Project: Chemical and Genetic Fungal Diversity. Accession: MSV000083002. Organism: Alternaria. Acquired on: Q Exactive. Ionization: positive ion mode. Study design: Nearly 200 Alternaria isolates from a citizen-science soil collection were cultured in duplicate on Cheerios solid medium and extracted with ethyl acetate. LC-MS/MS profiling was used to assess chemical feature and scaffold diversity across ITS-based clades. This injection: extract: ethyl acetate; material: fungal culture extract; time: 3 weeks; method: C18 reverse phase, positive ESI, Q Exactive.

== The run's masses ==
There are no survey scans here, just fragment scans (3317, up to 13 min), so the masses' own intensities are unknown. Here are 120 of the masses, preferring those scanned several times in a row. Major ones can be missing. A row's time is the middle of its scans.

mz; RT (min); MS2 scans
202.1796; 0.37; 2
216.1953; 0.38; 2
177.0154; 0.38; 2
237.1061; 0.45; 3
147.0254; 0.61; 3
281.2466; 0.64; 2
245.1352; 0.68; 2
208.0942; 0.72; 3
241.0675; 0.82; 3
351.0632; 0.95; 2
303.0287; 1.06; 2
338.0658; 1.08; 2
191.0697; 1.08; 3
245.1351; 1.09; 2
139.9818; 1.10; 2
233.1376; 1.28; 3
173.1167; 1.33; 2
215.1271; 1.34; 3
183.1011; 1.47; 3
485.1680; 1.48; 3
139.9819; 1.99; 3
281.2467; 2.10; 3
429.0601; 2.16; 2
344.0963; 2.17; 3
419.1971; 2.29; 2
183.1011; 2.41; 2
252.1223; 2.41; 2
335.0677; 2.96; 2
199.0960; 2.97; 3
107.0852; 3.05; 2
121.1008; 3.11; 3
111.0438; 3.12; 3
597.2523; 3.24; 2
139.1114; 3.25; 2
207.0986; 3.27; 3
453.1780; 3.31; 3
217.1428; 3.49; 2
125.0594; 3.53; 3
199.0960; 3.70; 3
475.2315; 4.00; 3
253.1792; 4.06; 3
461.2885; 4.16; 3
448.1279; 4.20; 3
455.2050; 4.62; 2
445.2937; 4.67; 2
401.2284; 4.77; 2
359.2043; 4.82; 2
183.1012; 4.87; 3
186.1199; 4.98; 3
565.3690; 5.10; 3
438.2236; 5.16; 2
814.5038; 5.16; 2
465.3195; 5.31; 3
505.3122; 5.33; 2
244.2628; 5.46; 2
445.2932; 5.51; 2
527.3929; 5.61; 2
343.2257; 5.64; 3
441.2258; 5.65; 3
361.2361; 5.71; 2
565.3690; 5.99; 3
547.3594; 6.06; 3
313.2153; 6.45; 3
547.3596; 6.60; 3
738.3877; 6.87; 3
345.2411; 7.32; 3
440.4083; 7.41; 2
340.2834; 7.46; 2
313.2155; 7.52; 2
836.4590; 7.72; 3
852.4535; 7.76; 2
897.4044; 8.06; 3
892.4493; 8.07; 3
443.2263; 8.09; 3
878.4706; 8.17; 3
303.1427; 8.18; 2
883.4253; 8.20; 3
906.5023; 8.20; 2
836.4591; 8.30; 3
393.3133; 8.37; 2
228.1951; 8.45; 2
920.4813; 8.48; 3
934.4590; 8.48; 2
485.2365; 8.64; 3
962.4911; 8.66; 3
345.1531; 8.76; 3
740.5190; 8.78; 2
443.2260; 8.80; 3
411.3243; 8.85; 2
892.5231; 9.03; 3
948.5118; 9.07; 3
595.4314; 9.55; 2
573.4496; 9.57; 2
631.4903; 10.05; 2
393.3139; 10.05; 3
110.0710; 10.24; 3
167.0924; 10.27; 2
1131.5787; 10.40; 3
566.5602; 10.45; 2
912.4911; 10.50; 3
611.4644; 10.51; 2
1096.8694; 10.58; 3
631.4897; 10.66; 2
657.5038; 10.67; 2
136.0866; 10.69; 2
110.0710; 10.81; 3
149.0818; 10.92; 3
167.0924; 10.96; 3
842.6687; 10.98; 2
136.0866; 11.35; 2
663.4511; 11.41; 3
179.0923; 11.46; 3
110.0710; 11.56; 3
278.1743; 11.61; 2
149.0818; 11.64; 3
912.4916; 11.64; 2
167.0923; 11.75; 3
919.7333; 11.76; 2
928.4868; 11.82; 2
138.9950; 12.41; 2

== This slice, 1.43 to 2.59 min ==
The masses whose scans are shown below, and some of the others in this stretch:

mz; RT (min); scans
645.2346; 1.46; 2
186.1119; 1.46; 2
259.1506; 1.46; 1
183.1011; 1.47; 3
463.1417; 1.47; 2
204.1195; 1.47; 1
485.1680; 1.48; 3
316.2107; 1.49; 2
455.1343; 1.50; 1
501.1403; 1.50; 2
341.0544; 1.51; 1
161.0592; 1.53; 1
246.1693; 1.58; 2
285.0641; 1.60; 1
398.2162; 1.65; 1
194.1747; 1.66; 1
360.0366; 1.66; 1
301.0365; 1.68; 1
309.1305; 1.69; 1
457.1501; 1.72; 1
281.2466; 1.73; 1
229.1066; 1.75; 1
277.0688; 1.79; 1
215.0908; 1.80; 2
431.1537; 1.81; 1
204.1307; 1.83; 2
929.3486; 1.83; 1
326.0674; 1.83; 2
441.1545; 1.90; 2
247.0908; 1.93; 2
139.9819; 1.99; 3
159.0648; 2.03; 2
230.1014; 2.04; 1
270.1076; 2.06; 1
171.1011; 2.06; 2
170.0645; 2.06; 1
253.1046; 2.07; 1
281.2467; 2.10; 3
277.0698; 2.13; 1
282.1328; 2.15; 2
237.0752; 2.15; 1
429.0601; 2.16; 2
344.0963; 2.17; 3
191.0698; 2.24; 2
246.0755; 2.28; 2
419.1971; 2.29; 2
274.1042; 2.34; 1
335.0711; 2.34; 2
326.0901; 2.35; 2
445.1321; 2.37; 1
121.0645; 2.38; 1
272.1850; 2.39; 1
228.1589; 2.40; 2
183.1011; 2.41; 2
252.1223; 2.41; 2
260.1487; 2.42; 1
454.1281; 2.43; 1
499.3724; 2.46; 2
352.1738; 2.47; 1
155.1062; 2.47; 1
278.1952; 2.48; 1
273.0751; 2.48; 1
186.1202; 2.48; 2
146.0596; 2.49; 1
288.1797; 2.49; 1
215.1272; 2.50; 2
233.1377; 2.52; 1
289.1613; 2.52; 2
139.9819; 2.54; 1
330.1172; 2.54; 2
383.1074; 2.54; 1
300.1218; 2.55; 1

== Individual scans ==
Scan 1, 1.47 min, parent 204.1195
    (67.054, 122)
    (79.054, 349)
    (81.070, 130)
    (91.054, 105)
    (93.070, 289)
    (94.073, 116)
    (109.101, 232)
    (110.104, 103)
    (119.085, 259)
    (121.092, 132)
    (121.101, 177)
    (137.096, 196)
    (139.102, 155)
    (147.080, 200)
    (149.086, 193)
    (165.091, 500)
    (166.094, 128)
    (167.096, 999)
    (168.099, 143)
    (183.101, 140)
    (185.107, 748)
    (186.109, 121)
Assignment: No formula scored well. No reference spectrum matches.

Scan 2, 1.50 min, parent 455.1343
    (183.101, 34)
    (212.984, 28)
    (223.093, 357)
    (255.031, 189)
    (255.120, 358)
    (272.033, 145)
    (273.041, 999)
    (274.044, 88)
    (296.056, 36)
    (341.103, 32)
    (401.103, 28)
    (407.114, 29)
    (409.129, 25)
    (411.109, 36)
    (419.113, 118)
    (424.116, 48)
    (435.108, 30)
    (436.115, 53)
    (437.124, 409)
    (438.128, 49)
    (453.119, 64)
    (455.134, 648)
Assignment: Mass differences fit H2O to 437.124, 2 H2O to 419.113. Formula candidates: C20H24N4NaO5S+, score 0.22. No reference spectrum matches.

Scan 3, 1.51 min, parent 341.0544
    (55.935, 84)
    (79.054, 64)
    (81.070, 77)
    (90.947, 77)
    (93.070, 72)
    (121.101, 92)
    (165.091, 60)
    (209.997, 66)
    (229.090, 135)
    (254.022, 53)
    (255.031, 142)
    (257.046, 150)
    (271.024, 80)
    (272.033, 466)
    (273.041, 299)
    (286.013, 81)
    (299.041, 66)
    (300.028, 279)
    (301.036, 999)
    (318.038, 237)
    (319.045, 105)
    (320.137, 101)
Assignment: Probably not a sample metabolite as such: iron adduct ion, FeC13H19NO6+. Estimated probability 0.79.

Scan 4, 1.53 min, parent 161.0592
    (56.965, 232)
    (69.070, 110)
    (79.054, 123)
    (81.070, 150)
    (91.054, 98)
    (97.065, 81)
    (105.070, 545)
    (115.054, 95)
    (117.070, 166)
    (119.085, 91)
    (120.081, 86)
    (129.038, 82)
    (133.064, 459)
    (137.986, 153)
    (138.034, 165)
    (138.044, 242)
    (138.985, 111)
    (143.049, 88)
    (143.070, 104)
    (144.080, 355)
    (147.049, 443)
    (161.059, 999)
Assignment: Mass differences fit H2O to 143.049, CO to 133.064, CO2 to 117.070, CH2O2 to 115.054. Small ions: 117.070 C9H9+, 115.054 C9H7+, 105.070 C8H9+, 97.065 C6H9O+, 91.054 C7H7+, 81.070 C6H9+, 79.054 C6H7+. Possible markers: 91.054 (benzyl or tropylium). No formula scored well. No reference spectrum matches.

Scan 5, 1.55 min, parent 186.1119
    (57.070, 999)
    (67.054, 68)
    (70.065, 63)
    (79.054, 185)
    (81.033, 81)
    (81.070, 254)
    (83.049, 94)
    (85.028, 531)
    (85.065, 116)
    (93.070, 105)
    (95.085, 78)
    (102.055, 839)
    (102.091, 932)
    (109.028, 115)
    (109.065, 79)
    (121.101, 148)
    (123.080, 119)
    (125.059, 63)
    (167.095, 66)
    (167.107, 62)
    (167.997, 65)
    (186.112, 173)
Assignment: Ion C9H16NO3+, likely [M+H]+ of C9H15NO3; structure open. Estimated probability 0.82.
Peak formulas, by exact mass: 57.070 C4H9+; 67.054 C5H7+; 70.065 C4H8N+; 79.054 C6H7+; 81.033 C5H5O+; 81.070 C6H9+; 83.049 C5H7O+; 85.028 C4H5O2+; 85.065 C5H9O+; 93.070 C7H9+; 95.085 C7H11+; 102.055 C4H8NO2+; 102.091 C5H12NO+; 109.028 C6H5O2+; 109.065 C7H9O+; 123.080 C8H11O+; 125.059 C7H9O2+; 186.112 C9H16NO3+ (precursor)
Ranked candidates for C9H15NO3 [M+H]+: CC(=O)CC(=O)NC(=O)CC(C)C (in silico) (0.07); 2-methyl-N-(3-oxobutanoyl)butanamide, CCC(C)C(=O)NC(=O)CC(C)=O (0.06); N-(3-oxobutanoyl)pentanamide, CCCCC(=O)NC(=O)CC(C)=O (0.04); not listed (0.83)

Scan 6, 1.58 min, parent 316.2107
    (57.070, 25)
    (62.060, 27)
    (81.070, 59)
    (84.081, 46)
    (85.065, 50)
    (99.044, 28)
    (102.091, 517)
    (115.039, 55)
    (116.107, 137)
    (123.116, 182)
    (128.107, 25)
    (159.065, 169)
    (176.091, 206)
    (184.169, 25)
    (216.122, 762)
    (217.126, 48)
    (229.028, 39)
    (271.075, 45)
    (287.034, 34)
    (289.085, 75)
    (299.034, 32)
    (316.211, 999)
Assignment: Tentatively COC(=O)CCC(=O)OCCN1C(C)(C)CC(O)CC1(C)C (C16H29NO5, [M+H]+). Estimated probability 0.62.
Peak formulas, by exact mass: 81.070 C6H9+; 84.081 C5H10N+; 85.065 C5H9O+; 102.091 C5H12NO+; 115.039 C5H7O3+; 116.107 C6H14NO+; 123.116 C9H15+; 159.065 C7H11O4+; 176.091 C7H14NO4+; 216.122 C10H18NO4+; 316.211 C16H30NO5+ (precursor)
Ranked candidates for C16H29NO5 [M+H]+: COC(=O)CCC(=O)OCCN1C(C)(C)CC(O)CC1(C)C (0.62); C=C(CC(=O)OC)OOCCN1C(C)(C)CC(O)CC1(C)C (0.06); COC(=O)CCC(=O)OCCN1C(C)(C)CCC(O)C1(C)C (0.03); not listed (0.29)

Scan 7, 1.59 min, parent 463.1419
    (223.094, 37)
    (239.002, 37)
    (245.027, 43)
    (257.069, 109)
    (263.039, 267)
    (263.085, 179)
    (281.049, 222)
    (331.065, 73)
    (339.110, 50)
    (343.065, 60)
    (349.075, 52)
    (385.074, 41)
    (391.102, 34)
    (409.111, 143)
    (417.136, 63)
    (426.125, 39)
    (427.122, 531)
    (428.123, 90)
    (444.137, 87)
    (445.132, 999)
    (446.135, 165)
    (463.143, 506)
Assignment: Mass differences fit H2O to 445.132, 2 H2O to 427.122, 3 H2O to 409.111. No formula scored well. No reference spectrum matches.

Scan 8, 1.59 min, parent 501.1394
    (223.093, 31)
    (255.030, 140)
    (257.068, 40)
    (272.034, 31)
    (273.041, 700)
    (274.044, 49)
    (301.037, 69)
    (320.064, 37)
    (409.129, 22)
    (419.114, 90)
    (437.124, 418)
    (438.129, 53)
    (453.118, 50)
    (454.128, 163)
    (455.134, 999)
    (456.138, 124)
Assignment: Mass differences fit CH2O2 to 455.134, CH2O2 + H2O to 437.124. No formula scored well. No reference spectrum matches.

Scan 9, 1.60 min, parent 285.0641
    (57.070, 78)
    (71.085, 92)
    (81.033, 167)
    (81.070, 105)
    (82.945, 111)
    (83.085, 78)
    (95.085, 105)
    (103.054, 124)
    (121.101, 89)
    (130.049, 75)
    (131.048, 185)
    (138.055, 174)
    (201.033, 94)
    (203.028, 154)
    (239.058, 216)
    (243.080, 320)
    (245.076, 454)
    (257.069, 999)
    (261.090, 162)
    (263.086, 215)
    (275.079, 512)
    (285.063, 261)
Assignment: Mass differences fit CO to 257.069, CH2O2 to 239.058. Small ions: 138.055 C7H8NO2+, 130.049 C5H8NO3+, 103.054 C8H7+, 95.085 C7H11+, 83.085 C6H11+, 81.070 C6H9+, 81.033 C5H5O+, 71.085 C5H11+, 57.070 C4H9+. No formula scored well. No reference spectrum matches.

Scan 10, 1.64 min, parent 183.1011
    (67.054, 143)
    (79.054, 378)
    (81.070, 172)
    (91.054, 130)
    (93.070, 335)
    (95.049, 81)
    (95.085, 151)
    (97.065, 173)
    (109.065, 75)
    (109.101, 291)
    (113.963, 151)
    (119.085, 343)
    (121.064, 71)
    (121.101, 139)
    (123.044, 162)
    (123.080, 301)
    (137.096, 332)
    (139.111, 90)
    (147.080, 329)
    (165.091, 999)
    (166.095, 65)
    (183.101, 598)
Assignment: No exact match. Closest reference: Loliolide, CC1(C)CC(O)CC2(C)OC(=O)C=C12 ([M+H]+ 197.1172), shifted by -14.0157 (-CH2). (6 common, 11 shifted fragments) Likely C10H14O3, observed as [M+H]+. The link is tentative.
Peak formulas, by exact mass: 67.054 C5H7+; 79.054 C6H7+; 81.070 C6H9+; 91.054 C7H7+; 93.070 C7H9+; 95.049 C6H7O+; 95.085 C7H11+; 109.065 C7H9O+; 109.101 C8H13+; 119.085 C9H11+; 121.064 C8H9O+; 123.044 C7H7O2+; 123.080 C8H11O+; 137.096 C9H13O+; 147.080 C10H11O+; 165.091 C10H13O2+; 183.101 C10H15O3+ (precursor)

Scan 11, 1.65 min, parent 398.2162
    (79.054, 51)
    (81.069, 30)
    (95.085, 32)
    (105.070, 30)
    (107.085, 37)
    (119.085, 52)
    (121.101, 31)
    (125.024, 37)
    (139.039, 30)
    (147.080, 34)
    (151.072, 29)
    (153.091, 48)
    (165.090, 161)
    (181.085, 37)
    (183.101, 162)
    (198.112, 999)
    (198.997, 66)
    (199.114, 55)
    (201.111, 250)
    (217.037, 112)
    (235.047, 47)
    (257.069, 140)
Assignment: Best ion formula, uncertain: C20H32NO7+. Estimated probability 0.51.
Peak formulas, by exact mass: 79.054 C6H7+; 119.085 C9H11+; 153.091 C9H13O2+; 165.090 C10H13O2+; 183.101 C10H15O3+; 198.112 C10H16NO3+; 201.111 C10H17O4+; 217.037 C11H7NO4+•

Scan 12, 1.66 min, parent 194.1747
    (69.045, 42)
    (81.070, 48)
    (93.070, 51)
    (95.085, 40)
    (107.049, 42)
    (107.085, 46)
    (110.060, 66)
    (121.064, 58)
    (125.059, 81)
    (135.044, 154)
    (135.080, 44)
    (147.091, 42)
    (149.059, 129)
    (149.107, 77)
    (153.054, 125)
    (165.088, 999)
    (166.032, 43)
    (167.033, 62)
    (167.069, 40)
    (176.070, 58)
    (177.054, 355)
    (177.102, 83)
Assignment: No formula scored well. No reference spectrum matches.

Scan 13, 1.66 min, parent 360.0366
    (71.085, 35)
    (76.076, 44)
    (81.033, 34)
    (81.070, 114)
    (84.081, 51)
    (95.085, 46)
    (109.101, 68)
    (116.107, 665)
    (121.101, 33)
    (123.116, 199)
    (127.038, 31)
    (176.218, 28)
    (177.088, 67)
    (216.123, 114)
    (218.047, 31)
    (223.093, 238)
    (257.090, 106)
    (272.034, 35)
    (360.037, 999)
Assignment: Small ions: 123.116 C9H15+, 116.107 C6H14NO+, 109.101 C8H13+, 95.085 C7H11+, 84.081 C5H10N+, 81.070 C6H9+, 81.033 C5H5O+, 76.076 C3H10NO+, 71.085 C5H11+. No formula scored well. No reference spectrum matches.

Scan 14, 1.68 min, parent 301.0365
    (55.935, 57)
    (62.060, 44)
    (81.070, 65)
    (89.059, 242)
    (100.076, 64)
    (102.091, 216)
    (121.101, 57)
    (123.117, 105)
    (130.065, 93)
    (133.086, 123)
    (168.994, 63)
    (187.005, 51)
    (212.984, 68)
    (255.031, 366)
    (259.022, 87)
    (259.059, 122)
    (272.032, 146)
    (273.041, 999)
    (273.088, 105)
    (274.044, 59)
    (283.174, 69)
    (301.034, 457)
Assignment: Mass differences fit CO to 273.041, CH2O2 to 255.031. Small ions: 130.065 C9H8N+, 100.076 C5H10NO+, 89.059 C4H9O2+, 81.070 C6H9+. Possible markers: 89.059 (polyethylene glycol unit). Formula candidates: C15H10ClN2O3+, score 0.42. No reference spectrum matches.

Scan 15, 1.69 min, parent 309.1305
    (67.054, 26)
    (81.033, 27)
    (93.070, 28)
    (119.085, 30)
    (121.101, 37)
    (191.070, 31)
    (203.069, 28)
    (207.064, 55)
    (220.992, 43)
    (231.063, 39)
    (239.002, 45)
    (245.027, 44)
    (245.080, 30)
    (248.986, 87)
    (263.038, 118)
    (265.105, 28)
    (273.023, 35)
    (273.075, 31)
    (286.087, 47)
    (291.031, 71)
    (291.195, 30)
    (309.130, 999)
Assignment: Best ion formula, uncertain: C14H22NaO6+. This ion alone may not settle the call.

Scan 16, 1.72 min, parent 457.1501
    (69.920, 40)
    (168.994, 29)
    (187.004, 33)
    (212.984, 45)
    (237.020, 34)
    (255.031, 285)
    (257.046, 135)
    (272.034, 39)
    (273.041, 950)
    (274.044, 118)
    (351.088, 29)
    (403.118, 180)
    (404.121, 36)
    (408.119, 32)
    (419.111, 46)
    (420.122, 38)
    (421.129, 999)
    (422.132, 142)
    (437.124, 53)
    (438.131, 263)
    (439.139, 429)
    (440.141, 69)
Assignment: Mass differences fit H2O to 439.139, 2 H2O to 421.129, 3 H2O to 403.118. No formula scored well. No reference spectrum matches.

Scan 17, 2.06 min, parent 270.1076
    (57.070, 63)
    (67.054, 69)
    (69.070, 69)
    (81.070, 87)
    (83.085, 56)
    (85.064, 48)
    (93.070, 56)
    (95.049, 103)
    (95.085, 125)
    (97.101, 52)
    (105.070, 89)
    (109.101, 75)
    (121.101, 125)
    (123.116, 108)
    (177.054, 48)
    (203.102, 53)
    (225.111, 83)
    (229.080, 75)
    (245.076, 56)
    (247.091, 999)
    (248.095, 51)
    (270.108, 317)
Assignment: Small ions: 105.070 C8H9+, 95.049 C6H7O+, 83.085 C6H11+, 81.070 C6H9+, 69.070 C5H9+, 67.054 C5H7+, 57.070 C4H9+. No formula scored well. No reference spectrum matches.

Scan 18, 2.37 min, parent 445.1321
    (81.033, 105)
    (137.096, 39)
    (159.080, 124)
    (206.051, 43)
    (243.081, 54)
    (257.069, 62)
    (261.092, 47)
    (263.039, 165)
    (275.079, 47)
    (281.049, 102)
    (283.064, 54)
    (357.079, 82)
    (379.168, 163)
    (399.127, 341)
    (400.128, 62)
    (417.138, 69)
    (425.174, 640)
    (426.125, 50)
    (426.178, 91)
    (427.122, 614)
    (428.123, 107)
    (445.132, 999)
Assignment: Mass differences fit H2O to 427.122, CO to 417.138, CH2O2 to 399.127. Small ions: 137.096 C9H13O+, 81.033 C5H5O+. No formula scored well. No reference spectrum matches.

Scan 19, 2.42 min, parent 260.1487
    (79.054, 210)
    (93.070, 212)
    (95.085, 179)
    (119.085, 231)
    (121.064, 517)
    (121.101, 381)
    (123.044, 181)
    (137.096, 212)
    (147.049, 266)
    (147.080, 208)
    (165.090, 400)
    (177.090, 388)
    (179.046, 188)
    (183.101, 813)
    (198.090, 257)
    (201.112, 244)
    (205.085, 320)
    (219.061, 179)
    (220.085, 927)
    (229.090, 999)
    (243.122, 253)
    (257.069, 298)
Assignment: Ion C12H22NO5+, likely [M+NH4]+ of C12H18O5; structure open. Estimated probability 0.99.
Peak formulas, by exact mass: 79.054 C6H7+; 93.070 C7H9+; 95.085 C7H11+; 119.085 C9H11+; 121.064 C8H9O+; 123.044 C7H7O2+; 137.096 C9H13O+; 147.080 C10H11O+; 165.090 C10H13O2+; 177.090 C11H13O2+; 183.101 C10H15O3+; 201.112 C10H17O4+; 243.122 C12H19O5+

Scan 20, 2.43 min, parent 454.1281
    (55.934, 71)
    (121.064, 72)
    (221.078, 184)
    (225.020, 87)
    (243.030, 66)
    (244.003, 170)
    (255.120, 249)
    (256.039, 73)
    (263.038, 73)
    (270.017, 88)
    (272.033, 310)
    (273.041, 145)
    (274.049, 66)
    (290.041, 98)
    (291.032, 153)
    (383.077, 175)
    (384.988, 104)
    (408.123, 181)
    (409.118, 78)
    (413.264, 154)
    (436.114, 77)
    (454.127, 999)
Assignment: Probably not a sample metabolite as such: iron adduct ion, FeC18H28N3O7+. A better scan would help confirm this. Estimated probability 0.58.

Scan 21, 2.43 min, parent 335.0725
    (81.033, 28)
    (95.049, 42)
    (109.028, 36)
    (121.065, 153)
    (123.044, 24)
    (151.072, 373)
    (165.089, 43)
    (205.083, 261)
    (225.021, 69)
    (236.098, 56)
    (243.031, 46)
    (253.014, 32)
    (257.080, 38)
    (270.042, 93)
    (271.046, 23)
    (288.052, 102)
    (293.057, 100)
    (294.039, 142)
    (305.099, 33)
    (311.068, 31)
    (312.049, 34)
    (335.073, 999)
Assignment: Best ion formula, uncertain: C14H16NaO8+. This ion alone may not settle the call. Estimated probability 0.51.
Peak formulas, by exact mass: 81.033 C5H5O+; 95.049 C6H7O+; 109.028 C6H5O2+; 121.065 C8H9O+; 123.044 C7H7O2+; 151.072 C7H12NaO2+; 205.083 C10H14NaO3+; 335.073 C14H16NaO8+ (precursor)

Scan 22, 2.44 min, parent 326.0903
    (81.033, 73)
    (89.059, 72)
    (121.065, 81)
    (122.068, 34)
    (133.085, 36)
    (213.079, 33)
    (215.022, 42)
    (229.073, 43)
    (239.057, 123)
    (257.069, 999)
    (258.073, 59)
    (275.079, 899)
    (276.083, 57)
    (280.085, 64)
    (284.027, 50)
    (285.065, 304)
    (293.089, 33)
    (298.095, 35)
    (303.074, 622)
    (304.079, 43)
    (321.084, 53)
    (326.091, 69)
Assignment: Small ions: 121.065 C8H9O+, 89.059 C4H9O2+, 81.033 C5H5O+. No formula scored well. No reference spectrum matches.

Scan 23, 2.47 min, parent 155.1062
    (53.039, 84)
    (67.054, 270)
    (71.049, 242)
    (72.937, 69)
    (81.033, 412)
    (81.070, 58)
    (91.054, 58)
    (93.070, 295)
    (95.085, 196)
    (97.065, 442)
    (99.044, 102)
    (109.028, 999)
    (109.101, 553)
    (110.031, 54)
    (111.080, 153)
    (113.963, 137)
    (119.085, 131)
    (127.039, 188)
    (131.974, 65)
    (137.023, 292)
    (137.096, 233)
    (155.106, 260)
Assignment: Ion C9H15O2+, likely [M+H]+ of C9H14O2; structure open. Estimated probability 0.74.
Peak formulas, by exact mass: 53.039 C4H5+; 67.054 C5H7+; 71.049 C4H7O+; 81.033 C5H5O+; 81.070 C6H9+; 91.054 C7H7+; 93.070 C7H9+; 95.085 C7H11+; 97.065 C6H9O+; 99.044 C5H7O2+; 109.101 C8H13+; 111.080 C7H11O+; 119.085 C9H11+; 137.096 C9H13O+; 155.106 C9H15O2+ (precursor)

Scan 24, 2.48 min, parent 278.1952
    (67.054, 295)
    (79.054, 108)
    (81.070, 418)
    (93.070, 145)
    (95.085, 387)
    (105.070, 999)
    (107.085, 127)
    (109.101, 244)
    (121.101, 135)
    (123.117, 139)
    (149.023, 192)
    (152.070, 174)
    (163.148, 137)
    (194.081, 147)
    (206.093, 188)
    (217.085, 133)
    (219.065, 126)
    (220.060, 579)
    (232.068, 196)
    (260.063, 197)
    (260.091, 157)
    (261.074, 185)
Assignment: Best ion formula, uncertain: C13H28NO5+. This ion alone may not settle the call. Estimated probability 0.90.
Peak formulas, by exact mass: 67.054 C5H7+; 79.054 C6H7+; 81.070 C6H9+; 93.070 C7H9+; 95.085 C7H11+; 105.070 C8H9+; 107.085 C8H11+; 109.101 C8H13+; 123.117 C9H15+; 152.070 C8H10NO2+; 163.148 C12H19+

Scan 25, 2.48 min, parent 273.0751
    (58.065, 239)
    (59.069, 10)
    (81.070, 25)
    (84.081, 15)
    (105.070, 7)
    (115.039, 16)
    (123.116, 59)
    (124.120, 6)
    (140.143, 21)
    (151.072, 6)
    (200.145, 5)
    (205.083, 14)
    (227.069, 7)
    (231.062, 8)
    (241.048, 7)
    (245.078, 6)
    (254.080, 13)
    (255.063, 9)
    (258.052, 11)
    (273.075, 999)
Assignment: Best ion formula, uncertain: C15H13O5+.

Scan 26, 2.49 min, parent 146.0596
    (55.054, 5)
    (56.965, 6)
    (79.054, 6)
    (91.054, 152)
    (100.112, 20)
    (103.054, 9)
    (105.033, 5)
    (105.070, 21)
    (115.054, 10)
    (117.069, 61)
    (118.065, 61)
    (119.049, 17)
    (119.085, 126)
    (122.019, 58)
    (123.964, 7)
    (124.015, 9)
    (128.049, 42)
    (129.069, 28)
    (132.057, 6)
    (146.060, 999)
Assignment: Best ion formula, uncertain: C9H8NO+. May be an in-source fragment.

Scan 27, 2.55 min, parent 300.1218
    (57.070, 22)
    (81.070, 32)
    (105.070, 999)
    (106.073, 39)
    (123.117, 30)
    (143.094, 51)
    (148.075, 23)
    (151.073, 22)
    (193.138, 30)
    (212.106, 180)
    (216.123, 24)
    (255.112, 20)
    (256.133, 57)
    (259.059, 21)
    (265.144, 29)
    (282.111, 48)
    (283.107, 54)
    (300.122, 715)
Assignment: Ion C17H18NO4+, likely [M+H]+ of C17H17NO4; structure open. Estimated probability 0.74.
Peak formulas, by exact mass: 105.070 C8H9+; 212.106 C14H14NO+; 256.133 C16H18NO2+; 282.111 C17H16NO3+; 300.122 C17H18NO4+ (precursor)

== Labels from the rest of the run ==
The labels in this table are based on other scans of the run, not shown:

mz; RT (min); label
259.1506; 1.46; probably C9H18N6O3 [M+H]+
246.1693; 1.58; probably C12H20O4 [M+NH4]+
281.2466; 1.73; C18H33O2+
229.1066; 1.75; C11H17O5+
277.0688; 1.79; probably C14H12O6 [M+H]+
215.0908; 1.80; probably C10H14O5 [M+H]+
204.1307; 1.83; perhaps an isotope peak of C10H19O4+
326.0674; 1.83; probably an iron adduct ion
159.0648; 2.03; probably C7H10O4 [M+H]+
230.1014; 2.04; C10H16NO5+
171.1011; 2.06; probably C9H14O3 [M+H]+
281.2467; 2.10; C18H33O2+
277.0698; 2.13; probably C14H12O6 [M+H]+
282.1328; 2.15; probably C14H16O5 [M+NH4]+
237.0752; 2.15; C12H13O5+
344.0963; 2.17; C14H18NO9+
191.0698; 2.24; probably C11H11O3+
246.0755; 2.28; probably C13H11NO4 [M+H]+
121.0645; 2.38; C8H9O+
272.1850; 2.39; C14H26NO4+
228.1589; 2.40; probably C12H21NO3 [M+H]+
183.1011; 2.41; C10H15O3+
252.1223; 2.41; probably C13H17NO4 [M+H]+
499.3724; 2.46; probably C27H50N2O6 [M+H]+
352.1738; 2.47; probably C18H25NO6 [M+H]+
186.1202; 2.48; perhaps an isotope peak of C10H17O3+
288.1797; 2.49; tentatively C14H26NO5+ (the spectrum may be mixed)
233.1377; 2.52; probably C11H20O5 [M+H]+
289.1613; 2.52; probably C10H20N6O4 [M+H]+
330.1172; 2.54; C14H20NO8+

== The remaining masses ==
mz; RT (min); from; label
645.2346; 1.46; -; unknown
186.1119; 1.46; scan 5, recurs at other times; probably C9H15NO3 [M+H]+ (perhaps background, or a peak's tail)
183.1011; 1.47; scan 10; probably C10H14O3 [M+H]+
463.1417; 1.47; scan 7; unknown
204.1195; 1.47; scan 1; unknown
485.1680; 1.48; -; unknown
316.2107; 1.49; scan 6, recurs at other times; tentatively COC(=O)CCC(=O)OCCN1C(C)(C)CC(O)CC1(C)C, C16H29NO5 [M+H]+, usually a lab contaminant (perhaps background, or a peak's tail)
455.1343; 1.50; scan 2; unknown
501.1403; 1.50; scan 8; unknown
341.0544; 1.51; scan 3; probably an iron adduct ion
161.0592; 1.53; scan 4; unknown
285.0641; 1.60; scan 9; unknown
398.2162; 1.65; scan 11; tentatively C20H32NO7+
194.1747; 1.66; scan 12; unknown
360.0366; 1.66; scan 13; unknown
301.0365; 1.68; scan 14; unknown
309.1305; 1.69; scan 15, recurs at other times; tentatively C14H22NaO6+ (perhaps background, or a peak's tail)
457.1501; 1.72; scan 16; unknown
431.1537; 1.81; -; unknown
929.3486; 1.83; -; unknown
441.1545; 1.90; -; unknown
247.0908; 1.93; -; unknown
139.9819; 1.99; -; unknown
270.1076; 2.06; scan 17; unknown
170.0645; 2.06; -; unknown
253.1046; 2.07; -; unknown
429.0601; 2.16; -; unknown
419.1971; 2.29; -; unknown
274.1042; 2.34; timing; probably [M+Na]+ of the molecule that gives 252.1223 (C13H17NO4)
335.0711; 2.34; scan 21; tentatively C14H16NaO8+
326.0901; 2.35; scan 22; unknown
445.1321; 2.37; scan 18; unknown
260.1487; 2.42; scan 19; probably C12H18O5 [M+NH4]+
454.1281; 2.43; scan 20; probably an iron adduct ion
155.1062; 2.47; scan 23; probably C9H14O2 [M+H]+
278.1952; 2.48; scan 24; tentatively C13H28NO5+
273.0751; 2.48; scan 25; tentatively C15H13O5+
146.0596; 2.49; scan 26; tentatively C9H8NO+
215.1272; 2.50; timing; probably [M+H-H2O]+ of the molecule that gives 233.1377 (C11H20O5)
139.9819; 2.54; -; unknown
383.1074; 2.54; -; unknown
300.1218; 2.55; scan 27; probably C17H17NO4 [M+H]+

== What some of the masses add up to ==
- At 2.41 min, 2 masses probably come from one molecule, C13H17NO4: 252.1223 [M+H]+ and 274.1042 [M+Na]+.
- At 2.52 min, 2 masses probably come from one molecule, C11H20O5: 233.1377 [M+H]+ and 215.1272 [M+H-H2O]+.